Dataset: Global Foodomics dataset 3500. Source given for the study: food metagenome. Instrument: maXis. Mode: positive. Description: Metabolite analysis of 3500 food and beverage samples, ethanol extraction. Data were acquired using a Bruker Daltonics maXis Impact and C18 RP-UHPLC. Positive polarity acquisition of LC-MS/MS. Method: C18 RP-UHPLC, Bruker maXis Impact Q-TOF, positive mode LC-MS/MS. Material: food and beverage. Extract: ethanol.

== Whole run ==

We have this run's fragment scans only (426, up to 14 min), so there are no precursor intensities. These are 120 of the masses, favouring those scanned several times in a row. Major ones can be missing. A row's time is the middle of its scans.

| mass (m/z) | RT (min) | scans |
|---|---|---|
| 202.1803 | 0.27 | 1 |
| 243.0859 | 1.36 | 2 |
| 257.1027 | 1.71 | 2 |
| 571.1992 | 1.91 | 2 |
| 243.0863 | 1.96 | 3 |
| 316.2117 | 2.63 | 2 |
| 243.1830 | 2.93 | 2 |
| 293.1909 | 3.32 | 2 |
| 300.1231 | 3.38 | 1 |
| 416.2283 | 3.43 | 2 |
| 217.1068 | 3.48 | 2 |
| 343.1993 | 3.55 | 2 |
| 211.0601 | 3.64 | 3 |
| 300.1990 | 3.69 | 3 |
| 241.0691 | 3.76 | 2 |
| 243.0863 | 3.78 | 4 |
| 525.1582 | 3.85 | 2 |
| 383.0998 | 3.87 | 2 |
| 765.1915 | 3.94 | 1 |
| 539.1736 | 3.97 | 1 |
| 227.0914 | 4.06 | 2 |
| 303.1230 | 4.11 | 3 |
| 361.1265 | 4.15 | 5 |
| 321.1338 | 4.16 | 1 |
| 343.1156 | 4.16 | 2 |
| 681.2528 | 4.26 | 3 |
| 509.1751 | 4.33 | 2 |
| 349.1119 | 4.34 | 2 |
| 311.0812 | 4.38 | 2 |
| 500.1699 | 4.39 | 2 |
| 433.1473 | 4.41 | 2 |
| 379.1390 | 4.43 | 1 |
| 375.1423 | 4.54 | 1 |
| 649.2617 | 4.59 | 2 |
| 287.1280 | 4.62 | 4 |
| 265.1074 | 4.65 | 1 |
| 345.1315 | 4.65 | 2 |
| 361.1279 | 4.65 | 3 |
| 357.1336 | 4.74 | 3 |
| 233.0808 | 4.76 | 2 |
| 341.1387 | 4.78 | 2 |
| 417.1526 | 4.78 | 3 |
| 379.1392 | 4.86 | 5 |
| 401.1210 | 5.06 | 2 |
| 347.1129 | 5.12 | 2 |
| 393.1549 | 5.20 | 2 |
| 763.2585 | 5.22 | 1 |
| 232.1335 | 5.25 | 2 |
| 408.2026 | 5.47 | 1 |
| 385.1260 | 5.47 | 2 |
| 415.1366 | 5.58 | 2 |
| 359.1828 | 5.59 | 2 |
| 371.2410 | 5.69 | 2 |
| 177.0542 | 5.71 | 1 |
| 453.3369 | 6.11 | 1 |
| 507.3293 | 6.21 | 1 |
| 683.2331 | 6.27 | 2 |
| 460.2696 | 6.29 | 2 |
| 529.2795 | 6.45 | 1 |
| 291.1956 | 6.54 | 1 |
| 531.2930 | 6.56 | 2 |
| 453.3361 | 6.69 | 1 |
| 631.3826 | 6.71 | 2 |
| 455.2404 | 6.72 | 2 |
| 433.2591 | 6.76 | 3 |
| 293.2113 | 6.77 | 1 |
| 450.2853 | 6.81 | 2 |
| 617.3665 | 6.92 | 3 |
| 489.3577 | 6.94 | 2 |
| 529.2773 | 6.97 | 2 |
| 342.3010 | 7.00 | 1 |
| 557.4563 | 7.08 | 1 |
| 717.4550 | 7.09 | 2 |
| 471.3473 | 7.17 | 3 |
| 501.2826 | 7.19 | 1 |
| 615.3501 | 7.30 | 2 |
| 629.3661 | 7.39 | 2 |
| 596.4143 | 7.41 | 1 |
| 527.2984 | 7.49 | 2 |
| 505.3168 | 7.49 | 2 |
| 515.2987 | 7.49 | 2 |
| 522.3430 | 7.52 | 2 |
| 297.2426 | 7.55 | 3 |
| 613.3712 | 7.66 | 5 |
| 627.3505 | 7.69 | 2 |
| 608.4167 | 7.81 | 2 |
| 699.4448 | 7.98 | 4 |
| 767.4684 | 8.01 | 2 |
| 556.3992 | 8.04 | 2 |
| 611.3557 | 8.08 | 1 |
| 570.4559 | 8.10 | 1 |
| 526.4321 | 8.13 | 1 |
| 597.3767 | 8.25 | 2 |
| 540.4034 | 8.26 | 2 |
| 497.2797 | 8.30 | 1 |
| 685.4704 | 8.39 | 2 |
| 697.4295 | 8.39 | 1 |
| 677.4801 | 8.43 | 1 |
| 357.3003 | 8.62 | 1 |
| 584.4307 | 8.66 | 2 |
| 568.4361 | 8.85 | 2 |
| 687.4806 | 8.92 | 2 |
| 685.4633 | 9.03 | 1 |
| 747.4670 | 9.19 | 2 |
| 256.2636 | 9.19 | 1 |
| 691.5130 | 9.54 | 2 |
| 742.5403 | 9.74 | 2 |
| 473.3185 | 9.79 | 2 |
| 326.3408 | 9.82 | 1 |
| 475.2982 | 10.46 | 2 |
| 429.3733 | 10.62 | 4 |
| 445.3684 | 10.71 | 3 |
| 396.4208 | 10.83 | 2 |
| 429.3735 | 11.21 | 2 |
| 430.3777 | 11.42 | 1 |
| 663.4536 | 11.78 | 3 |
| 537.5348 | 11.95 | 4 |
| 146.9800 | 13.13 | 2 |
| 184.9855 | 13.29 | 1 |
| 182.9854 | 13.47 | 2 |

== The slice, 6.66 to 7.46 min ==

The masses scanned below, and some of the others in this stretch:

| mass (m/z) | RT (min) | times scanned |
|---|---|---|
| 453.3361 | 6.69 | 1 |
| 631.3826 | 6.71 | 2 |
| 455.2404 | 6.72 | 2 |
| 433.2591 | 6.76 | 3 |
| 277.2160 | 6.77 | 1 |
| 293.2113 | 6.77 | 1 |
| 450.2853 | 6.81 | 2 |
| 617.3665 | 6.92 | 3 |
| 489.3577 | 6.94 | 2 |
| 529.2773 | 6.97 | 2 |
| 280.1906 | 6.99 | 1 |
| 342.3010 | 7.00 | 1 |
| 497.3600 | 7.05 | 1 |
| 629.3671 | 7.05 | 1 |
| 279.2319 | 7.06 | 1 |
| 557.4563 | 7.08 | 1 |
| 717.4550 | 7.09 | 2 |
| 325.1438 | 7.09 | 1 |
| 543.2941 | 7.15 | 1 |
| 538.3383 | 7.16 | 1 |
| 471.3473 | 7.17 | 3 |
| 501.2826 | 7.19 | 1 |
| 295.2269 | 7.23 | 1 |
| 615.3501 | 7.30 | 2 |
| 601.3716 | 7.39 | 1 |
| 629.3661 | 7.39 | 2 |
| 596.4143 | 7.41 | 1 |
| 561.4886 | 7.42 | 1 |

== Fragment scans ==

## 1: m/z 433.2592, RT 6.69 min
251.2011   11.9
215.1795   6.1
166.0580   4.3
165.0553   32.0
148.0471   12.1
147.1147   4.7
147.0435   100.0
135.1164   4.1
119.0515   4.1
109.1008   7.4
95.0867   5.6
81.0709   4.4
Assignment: C25H37O6+; most likely C25H36O6 as [M+H]+. No structure assigned. Another ion of the same compound would help confirm this. Estimated probability 0.71.
Assigned peaks:
  m/z 251.2011 C16H27O2+
  m/z 215.1795 C16H23+
  m/z 165.0553 C9H9O3+
  m/z 147.0435 C9H7O2+
  m/z 135.1164 C10H15+
  m/z 109.1008 C8H13+

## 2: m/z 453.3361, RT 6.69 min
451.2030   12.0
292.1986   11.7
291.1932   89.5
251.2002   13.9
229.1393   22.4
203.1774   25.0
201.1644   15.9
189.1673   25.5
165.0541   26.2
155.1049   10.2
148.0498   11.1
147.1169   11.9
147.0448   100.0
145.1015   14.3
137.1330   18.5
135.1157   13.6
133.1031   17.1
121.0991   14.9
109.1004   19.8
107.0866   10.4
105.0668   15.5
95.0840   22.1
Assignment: The ion is C30H45O3+.

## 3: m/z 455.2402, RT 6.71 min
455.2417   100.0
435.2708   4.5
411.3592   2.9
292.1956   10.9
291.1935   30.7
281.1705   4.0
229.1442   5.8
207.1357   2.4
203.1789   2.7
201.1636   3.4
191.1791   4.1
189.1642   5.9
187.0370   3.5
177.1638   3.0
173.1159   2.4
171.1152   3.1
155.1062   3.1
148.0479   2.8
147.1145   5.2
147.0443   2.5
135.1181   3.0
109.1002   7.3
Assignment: Elutes with scan 1, and the two masses fit one molecule, C25H36O6, as [M+H]+ there and [M+Na]+ here. So this ion is probably C25H36NaO6+.
Assigned peaks:
  m/z 455.2417 C25H36NaO6+ precursor
  m/z 291.1935 C16H28NaO3+
  m/z 229.1442 C12H21O4+
  m/z 207.1357 C11H20NaO2+
  m/z 203.1789 C15H23+
  m/z 201.1636 C15H21+
  m/z 191.1791 C14H23+
  m/z 189.1642 C14H21+
  m/z 187.0370 C9H8NaO3+
  m/z 177.1638 C13H21+
  m/z 155.1062 C9H15O2+
  m/z 147.0443 C9H7O2+
  m/z 109.1002 C8H13+

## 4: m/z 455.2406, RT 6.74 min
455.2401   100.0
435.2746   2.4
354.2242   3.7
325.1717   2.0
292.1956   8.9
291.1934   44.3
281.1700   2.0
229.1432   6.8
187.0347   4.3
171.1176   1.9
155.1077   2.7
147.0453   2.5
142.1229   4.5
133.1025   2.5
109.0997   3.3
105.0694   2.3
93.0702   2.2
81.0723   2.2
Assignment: Elutes with scan 1, and the two masses fit one molecule, C25H36O6, as [M+H]+ there and [M+Na]+ here. So this ion is probably C25H36NaO6+.
Assigned peaks:
  m/z 455.2401 C25H36NaO6+ precursor
  m/z 291.1934 C16H28NaO3+
  m/z 229.1432 C12H21O4+
  m/z 171.1176 C13H15+
  m/z 105.0694 C8H9+
  m/z 93.0702 C7H9+

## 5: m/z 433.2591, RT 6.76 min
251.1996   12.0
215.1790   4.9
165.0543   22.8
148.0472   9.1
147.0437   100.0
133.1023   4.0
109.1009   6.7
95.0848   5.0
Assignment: C25H37O6+; most likely C25H36O6 as [M+H]+. No structure assigned. Estimated probability 0.87.
Assigned peaks:
  m/z 251.1996 C16H27O2+
  m/z 215.1790 C16H23+
  m/z 165.0543 C9H9O3+
  m/z 147.0437 C9H7O2+
  m/z 109.1009 C8H13+
  m/z 95.0848 C7H11+

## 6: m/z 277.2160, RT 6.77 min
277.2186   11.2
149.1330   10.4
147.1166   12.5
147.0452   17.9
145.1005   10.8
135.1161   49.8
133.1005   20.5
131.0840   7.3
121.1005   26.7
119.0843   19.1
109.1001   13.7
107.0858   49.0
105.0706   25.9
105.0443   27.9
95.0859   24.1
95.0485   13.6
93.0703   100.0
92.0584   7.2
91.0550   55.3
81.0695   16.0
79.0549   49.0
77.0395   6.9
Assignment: Tentatively the lipid FA 18:3;O (C18H30O3, [M+H-H2O]+). Estimated probability 0.69.
Assigned peaks:
  m/z 277.2186 C18H29O2+ precursor
  m/z 149.1330 C11H17+
  m/z 147.1166 C11H15+
  m/z 145.1005 C11H13+
  m/z 135.1161 C10H15+
  m/z 133.1005 C10H13+
  m/z 121.1005 C9H13+
  m/z 109.1001 C8H13+
  m/z 107.0858 C8H11+
  m/z 105.0706 C8H9+
  m/z 95.0859 C7H11+
  m/z 95.0485 C6H7O+
  m/z 93.0703 C7H9+
  m/z 91.0550 C7H7+
  m/z 81.0695 C6H9+
  m/z 79.0549 C6H7+

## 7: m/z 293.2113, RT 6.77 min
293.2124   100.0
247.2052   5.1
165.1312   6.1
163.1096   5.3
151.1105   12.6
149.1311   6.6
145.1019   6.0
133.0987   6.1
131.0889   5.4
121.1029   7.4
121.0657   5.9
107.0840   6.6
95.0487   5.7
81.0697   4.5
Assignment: The ion is C18H29O3+.

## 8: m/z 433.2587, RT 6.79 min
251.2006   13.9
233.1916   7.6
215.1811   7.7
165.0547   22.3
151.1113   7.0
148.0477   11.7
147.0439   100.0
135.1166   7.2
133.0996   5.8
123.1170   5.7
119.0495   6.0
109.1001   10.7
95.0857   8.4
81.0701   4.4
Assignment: C25H37O6+; most likely C25H36O6 as [M+H]+. No structure assigned. Estimated probability 0.86.
Assigned peaks:
  m/z 251.2006 C16H27O2+
  m/z 165.0547 C9H9O3+
  m/z 151.1113 C10H15O+
  m/z 147.0439 C9H7O2+
  m/z 135.1166 C10H15+
  m/z 123.1170 C9H15+
  m/z 119.0495 C8H7O+
  m/z 109.1001 C8H13+
  m/z 95.0857 C7H11+
  m/z 81.0701 C6H9+

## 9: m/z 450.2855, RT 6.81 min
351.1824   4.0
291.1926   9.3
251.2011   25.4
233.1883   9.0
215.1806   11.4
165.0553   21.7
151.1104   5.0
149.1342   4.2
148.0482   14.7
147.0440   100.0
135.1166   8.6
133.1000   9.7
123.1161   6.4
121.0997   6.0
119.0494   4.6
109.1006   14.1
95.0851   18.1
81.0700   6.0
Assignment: Elutes with scan 1, and together they fit one molecule, C25H36O6, as [M+H]+ there and [M+NH4]+ here. So this ion is probably C25H40NO6+.
Assigned peaks:
  m/z 251.2011 C16H27O2+
  m/z 165.0553 C9H9O3+
  m/z 147.0440 C9H7O2+
  m/z 135.1166 C10H15+
  m/z 123.1161 C9H15+
  m/z 119.0494 C8H7O+
  m/z 109.1006 C8H13+
  m/z 95.0851 C7H11+
  m/z 81.0700 C6H9+

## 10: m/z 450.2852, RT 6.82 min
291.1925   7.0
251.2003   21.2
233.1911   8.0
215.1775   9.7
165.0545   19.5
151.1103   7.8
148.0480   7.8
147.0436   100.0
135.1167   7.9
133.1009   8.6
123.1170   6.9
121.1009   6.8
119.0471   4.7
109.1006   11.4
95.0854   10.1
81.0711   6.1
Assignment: Appears at about the same time as scan 1, and the two masses fit one molecule, C25H36O6, as [M+H]+ there and [M+NH4]+ here. The ion is then C25H40NO6+.
Assigned peaks:
  m/z 251.2003 C16H27O2+
  m/z 165.0545 C9H9O3+
  m/z 147.0436 C9H7O2+
  m/z 135.1167 C10H15+
  m/z 133.1009 C10H13+
  m/z 123.1170 C9H15+
  m/z 121.1009 C9H13+
  m/z 109.1006 C8H13+
  m/z 95.0854 C7H11+

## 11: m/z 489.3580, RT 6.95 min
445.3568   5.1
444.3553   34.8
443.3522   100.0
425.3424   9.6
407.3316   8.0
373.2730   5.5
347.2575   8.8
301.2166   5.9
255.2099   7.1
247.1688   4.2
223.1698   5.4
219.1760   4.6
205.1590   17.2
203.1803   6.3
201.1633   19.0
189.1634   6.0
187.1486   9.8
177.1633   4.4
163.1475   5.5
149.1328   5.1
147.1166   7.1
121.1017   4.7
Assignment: [M+H]+ of C30H48O5; a weak lead is Asiatic Acid, CC1CCC2(C(=O)O)CCC3(C)C(=CCC4C5(C)CC(O)C(O)C(C)(CO)C5CCC43C)C2C1C or something close to it. Estimated probability 0.59.
Possible structures for C30H48O5 [M+H]+ (probability):
  Asiatic Acid, CC1CCC2(C(=O)O)CCC3(C)C(=CCC4C5(C)CC(O)C(O)C(C)(CO)C5CCC43C)C2C1C 0.27
  bayogenin, CC1(C)CCC2(C(=O)O)CCC3(C)C(=CCC4C5(C)CC(O)C(O)C(C)(CO)C5CCC43C)C2C1 0.22
  euscaphic acid, CC1CCC2(C(=O)O)CCC3(C)C(=CCC4C5(C)CC(O)C(O)C(C)(C)C5CCC43C)C2C1(C)O 0.17
  CC1C(O)CC2(C(=O)O)CCC3(C)C(=CCC4C5(C)CC(O)C(O)C(C)(C)C5CCC43C)C2C1C 0.04
  other 0.30
Assigned peaks:
  m/z 443.3522 C29H47O3+ (CH2O2 lost)
  m/z 425.3424 C29H45O2+ (CH2O2 + H2O lost)
  m/z 407.3316 C29H43O+
  m/z 373.2730 C24H37O3+
  m/z 347.2575 C22H35O3+
  m/z 301.2166 C20H29O2+
  m/z 255.2099 C19H27+
  m/z 247.1688 C16H23O2+
  m/z 223.1698 C14H23O2+
  m/z 205.1590 C14H21O+
  m/z 201.1633 C15H21+
  m/z 189.1634 C14H21+
  m/z 187.1486 C14H19+
  m/z 177.1633 C13H21+
  m/z 163.1475 C12H19+
  m/z 149.1328 C11H17+
  m/z 147.1166 C11H15+
  m/z 121.1017 C9H13+

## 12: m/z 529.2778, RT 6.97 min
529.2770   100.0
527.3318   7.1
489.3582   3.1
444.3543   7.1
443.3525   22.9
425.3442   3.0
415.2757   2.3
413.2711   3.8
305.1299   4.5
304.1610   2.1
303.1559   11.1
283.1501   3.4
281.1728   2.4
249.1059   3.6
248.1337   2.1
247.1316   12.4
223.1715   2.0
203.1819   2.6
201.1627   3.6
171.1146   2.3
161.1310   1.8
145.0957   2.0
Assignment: Ion formula probably C28H42NaO8+.

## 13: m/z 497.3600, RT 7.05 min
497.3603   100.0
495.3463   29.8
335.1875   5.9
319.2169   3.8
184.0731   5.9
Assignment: Ion formula probably C30H50NaO4+.

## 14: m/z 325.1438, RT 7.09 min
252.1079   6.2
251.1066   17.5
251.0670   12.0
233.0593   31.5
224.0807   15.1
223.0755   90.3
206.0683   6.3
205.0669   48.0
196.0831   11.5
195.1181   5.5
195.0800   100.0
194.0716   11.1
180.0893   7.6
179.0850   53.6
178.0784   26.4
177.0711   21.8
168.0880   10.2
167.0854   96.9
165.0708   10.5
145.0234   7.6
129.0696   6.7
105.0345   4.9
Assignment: C20H21O4+; most likely C20H20O4 as [M+H]+. No structure assigned. Estimated probability 0.96.
Possible structures for C20H20O4 [M+H]+ (probability):
  diethyl (E)-2,3-diphenylbut-2-enedioate, CCOC(=O)C(=C(C(=O)OCC)c1ccccc1)c1ccccc1 0.34
  other 0.66
Assigned peaks:
  m/z 251.1066 C17H15O2+ (C3H6O2 lost)
  m/z 223.0755 C15H11O2+
  m/z 195.0800 C14H11O+
  m/z 194.0716 C14H10O+•
  m/z 179.0850 C14H11+
  m/z 178.0784 C14H10+•
  m/z 167.0854 C13H11+
  m/z 129.0696 C10H9+

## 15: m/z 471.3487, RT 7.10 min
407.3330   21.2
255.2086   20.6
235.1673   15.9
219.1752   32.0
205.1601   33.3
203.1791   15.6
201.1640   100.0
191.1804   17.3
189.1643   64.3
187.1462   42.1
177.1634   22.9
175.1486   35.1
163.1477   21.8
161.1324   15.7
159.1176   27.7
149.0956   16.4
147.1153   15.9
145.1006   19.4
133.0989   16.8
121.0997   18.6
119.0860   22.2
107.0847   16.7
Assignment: Tentatively enoxolone, CC1(C(=O)O)CCC2(C)CCC3(C)C(=CC(=O)C4C5(C)CCC(O)C(C)(C)C5CCC43C)C2C1 (C30H46O4, [M+H]+). This scan alone may not settle the call. Estimated probability 0.55.
Possible structures for C30H46O4 [M+H]+ (probability):
  enoxolone, CC1(C(=O)O)CCC2(C)CCC3(C)C(=CC(=O)C4C5(C)CCC(O)C(C)(C)C5CCC43C)C2C1 0.55
  Obtusilin, CC1CCC2(C(=O)O)CCC3(C)C(=CC(=O)C4C5(C)CCC(O)C(C)(C)C5CCC43C)C2C1C 0.06
  CC1(C)CCC2(C(=O)O)CCC3(C)C(=CC(=O)C4C5(C)CCC(O)C(C)(C)C5CCC43C)C2C1 0.05
  other 0.34
Assigned peaks:
  m/z 203.1791 C15H23+
  m/z 201.1640 C15H21+
  m/z 189.1643 C14H21+
  m/z 177.1634 C13H21+
  m/z 175.1486 C13H19+
  m/z 163.1477 C12H19+
  m/z 161.1324 C12H17+
  m/z 159.1176 C12H15+
  m/z 149.0956 C10H13O+
  m/z 145.1006 C11H13+
  m/z 119.0860 C9H11+
  m/z 107.0847 C8H11+

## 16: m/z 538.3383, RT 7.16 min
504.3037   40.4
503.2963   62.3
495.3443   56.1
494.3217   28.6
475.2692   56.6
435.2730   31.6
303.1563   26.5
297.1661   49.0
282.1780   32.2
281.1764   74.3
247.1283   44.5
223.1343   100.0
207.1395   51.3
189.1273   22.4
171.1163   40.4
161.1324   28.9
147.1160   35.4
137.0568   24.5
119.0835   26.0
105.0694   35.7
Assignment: By mass alone: 171.1163 C13H15+, 161.1324 C12H17+, 105.0694 C8H9+. No confident formula. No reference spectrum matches.

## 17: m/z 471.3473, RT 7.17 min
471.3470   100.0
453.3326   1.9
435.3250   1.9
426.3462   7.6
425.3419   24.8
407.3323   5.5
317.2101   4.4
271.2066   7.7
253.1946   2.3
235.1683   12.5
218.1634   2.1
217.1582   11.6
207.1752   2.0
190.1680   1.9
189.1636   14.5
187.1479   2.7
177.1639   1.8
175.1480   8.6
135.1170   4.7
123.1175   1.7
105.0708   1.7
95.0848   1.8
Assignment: Level 3: C30H46O4 | [M+H]+ | enoxolone or isomer | C1CC2(C)CCC(C)(C(=O)O)CC2C2=CC(=O)C3C4(C)CCC(O)C(C)(C)C4CCC3(C)C12C Ambiguous: CC1(C(=O)O)CCC2(C)CCC3(C)C(=C2C1)CC(=O)C1C2(C)CCC(O)C(C)(C)C2CCC13C fits too.
Assigned peaks:
  m/z 471.3470 C30H47O4+ precursor
  m/z 435.3250 C30H43O2+ (2 H2O lost)
  m/z 425.3419 C29H45O2+ (CH2O2 lost)
  m/z 317.2101 C20H29O3+
  m/z 235.1683 C15H23O2+
  m/z 217.1582 C15H21O+
  m/z 189.1636 C14H21+
  m/z 177.1639 C13H21+
  m/z 175.1480 C13H19+
  m/z 135.1170 C10H15+
  m/z 123.1175 C9H15+
  m/z 95.0848 C7H11+

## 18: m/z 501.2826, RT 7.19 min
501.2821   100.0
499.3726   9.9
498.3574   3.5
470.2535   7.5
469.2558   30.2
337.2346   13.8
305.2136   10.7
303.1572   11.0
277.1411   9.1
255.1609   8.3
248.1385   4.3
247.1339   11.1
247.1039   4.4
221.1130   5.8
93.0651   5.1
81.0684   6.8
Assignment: Ion formula probably C27H42NaO7+.

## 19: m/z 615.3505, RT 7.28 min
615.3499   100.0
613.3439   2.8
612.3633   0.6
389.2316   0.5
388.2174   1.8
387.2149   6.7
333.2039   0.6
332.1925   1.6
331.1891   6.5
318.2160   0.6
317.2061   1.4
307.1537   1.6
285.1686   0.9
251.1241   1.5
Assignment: Ion formula probably C33H52NaO9+. Estimated probability 0.61.
Assigned peaks:
  m/z 389.2316 C23H33O5+
  m/z 333.2039 C18H30NaO4+
  m/z 307.1537 C17H23O5+
  m/z 285.1686 C15H25O5+
  m/z 251.1241 C12H20NaO4+

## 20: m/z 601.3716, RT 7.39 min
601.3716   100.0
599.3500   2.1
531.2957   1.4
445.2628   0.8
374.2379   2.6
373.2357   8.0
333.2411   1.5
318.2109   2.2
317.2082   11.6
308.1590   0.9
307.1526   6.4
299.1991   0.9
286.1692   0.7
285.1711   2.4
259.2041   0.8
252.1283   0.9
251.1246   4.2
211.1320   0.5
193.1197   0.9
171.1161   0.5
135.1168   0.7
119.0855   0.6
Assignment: By mass alone: 135.1168 C10H15+, 119.0855 C9H11+. No confident formula. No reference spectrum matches.

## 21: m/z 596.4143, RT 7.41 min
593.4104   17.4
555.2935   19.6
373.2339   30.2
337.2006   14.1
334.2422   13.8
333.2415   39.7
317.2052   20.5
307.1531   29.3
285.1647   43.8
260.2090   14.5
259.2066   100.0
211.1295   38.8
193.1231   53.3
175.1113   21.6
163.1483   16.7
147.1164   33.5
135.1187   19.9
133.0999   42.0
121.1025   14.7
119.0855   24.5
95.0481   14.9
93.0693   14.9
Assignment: By mass alone: 163.1483 C12H19+, 147.1164 C11H15+, 119.0855 C9H11+, 93.0693 C7H9+. No confident formula. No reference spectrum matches.

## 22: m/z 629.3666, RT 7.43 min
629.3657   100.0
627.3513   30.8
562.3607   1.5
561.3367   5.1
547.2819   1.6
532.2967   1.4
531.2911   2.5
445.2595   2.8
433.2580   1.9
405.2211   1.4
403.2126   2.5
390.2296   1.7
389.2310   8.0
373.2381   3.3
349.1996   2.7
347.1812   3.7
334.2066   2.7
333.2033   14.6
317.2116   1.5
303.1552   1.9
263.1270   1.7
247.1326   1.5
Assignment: Ion formula probably C34H54NaO9+.

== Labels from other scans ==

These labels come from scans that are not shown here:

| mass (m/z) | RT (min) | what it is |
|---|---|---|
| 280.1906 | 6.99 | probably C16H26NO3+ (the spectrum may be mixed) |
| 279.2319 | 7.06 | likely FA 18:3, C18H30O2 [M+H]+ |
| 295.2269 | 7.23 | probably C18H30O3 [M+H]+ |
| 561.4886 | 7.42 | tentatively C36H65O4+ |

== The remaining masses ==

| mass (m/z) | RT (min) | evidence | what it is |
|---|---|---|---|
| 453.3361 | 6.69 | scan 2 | probably C30H45O3+ |
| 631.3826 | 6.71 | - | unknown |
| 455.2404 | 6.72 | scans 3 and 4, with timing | probably [M+Na]+ of the molecule that gives 433.2591 (C25H36O6) |
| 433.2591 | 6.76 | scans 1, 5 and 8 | probably C25H36O6 [M+H]+ |
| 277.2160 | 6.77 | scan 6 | tentatively FA 18:3;O, C18H30O3 [M+H-H2O]+ |
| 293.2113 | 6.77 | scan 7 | probably C18H29O3+ |
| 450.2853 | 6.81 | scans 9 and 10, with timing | probably [M+NH4]+ of the molecule that gives 433.2591 (C25H36O6) |
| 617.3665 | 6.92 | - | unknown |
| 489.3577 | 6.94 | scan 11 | tentatively Asiatic Acid or an isomer, C30H48O5 [M+H]+ |
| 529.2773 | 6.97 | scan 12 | tentatively C28H42NaO8+ |
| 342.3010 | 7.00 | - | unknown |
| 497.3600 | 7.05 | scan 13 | tentatively C30H50NaO4+ |
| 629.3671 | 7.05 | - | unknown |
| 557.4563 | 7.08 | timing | probably [2M+H]+ of the molecule that gives 279.2319 (likely FA 18:3) |
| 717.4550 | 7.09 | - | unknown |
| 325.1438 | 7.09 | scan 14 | probably C20H20O4 [M+H]+ |
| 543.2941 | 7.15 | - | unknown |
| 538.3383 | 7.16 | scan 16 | unknown |
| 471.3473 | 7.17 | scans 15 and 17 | tentatively enoxolone, C30H46O4 [M+H]+ |
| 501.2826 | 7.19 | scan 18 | tentatively C27H42NaO7+ |
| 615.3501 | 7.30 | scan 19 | tentatively C33H52NaO9+ |
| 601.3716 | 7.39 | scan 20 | unknown |
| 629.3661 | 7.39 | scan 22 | tentatively C34H54NaO9+ |
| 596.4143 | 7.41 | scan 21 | unknown |

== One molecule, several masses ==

- At 6.76 min, 3 masses probably come from one molecule, C25H36O6: 433.2591 [M+H]+, 455.2404 [M+Na]+ and 450.2853 [M+NH4]+.
- At 7.06 min, 2 masses probably come from one molecule, likely FA 18:3 (C18H30O2): 279.2319 [M+H]+ and 557.4563 [2M+H]+.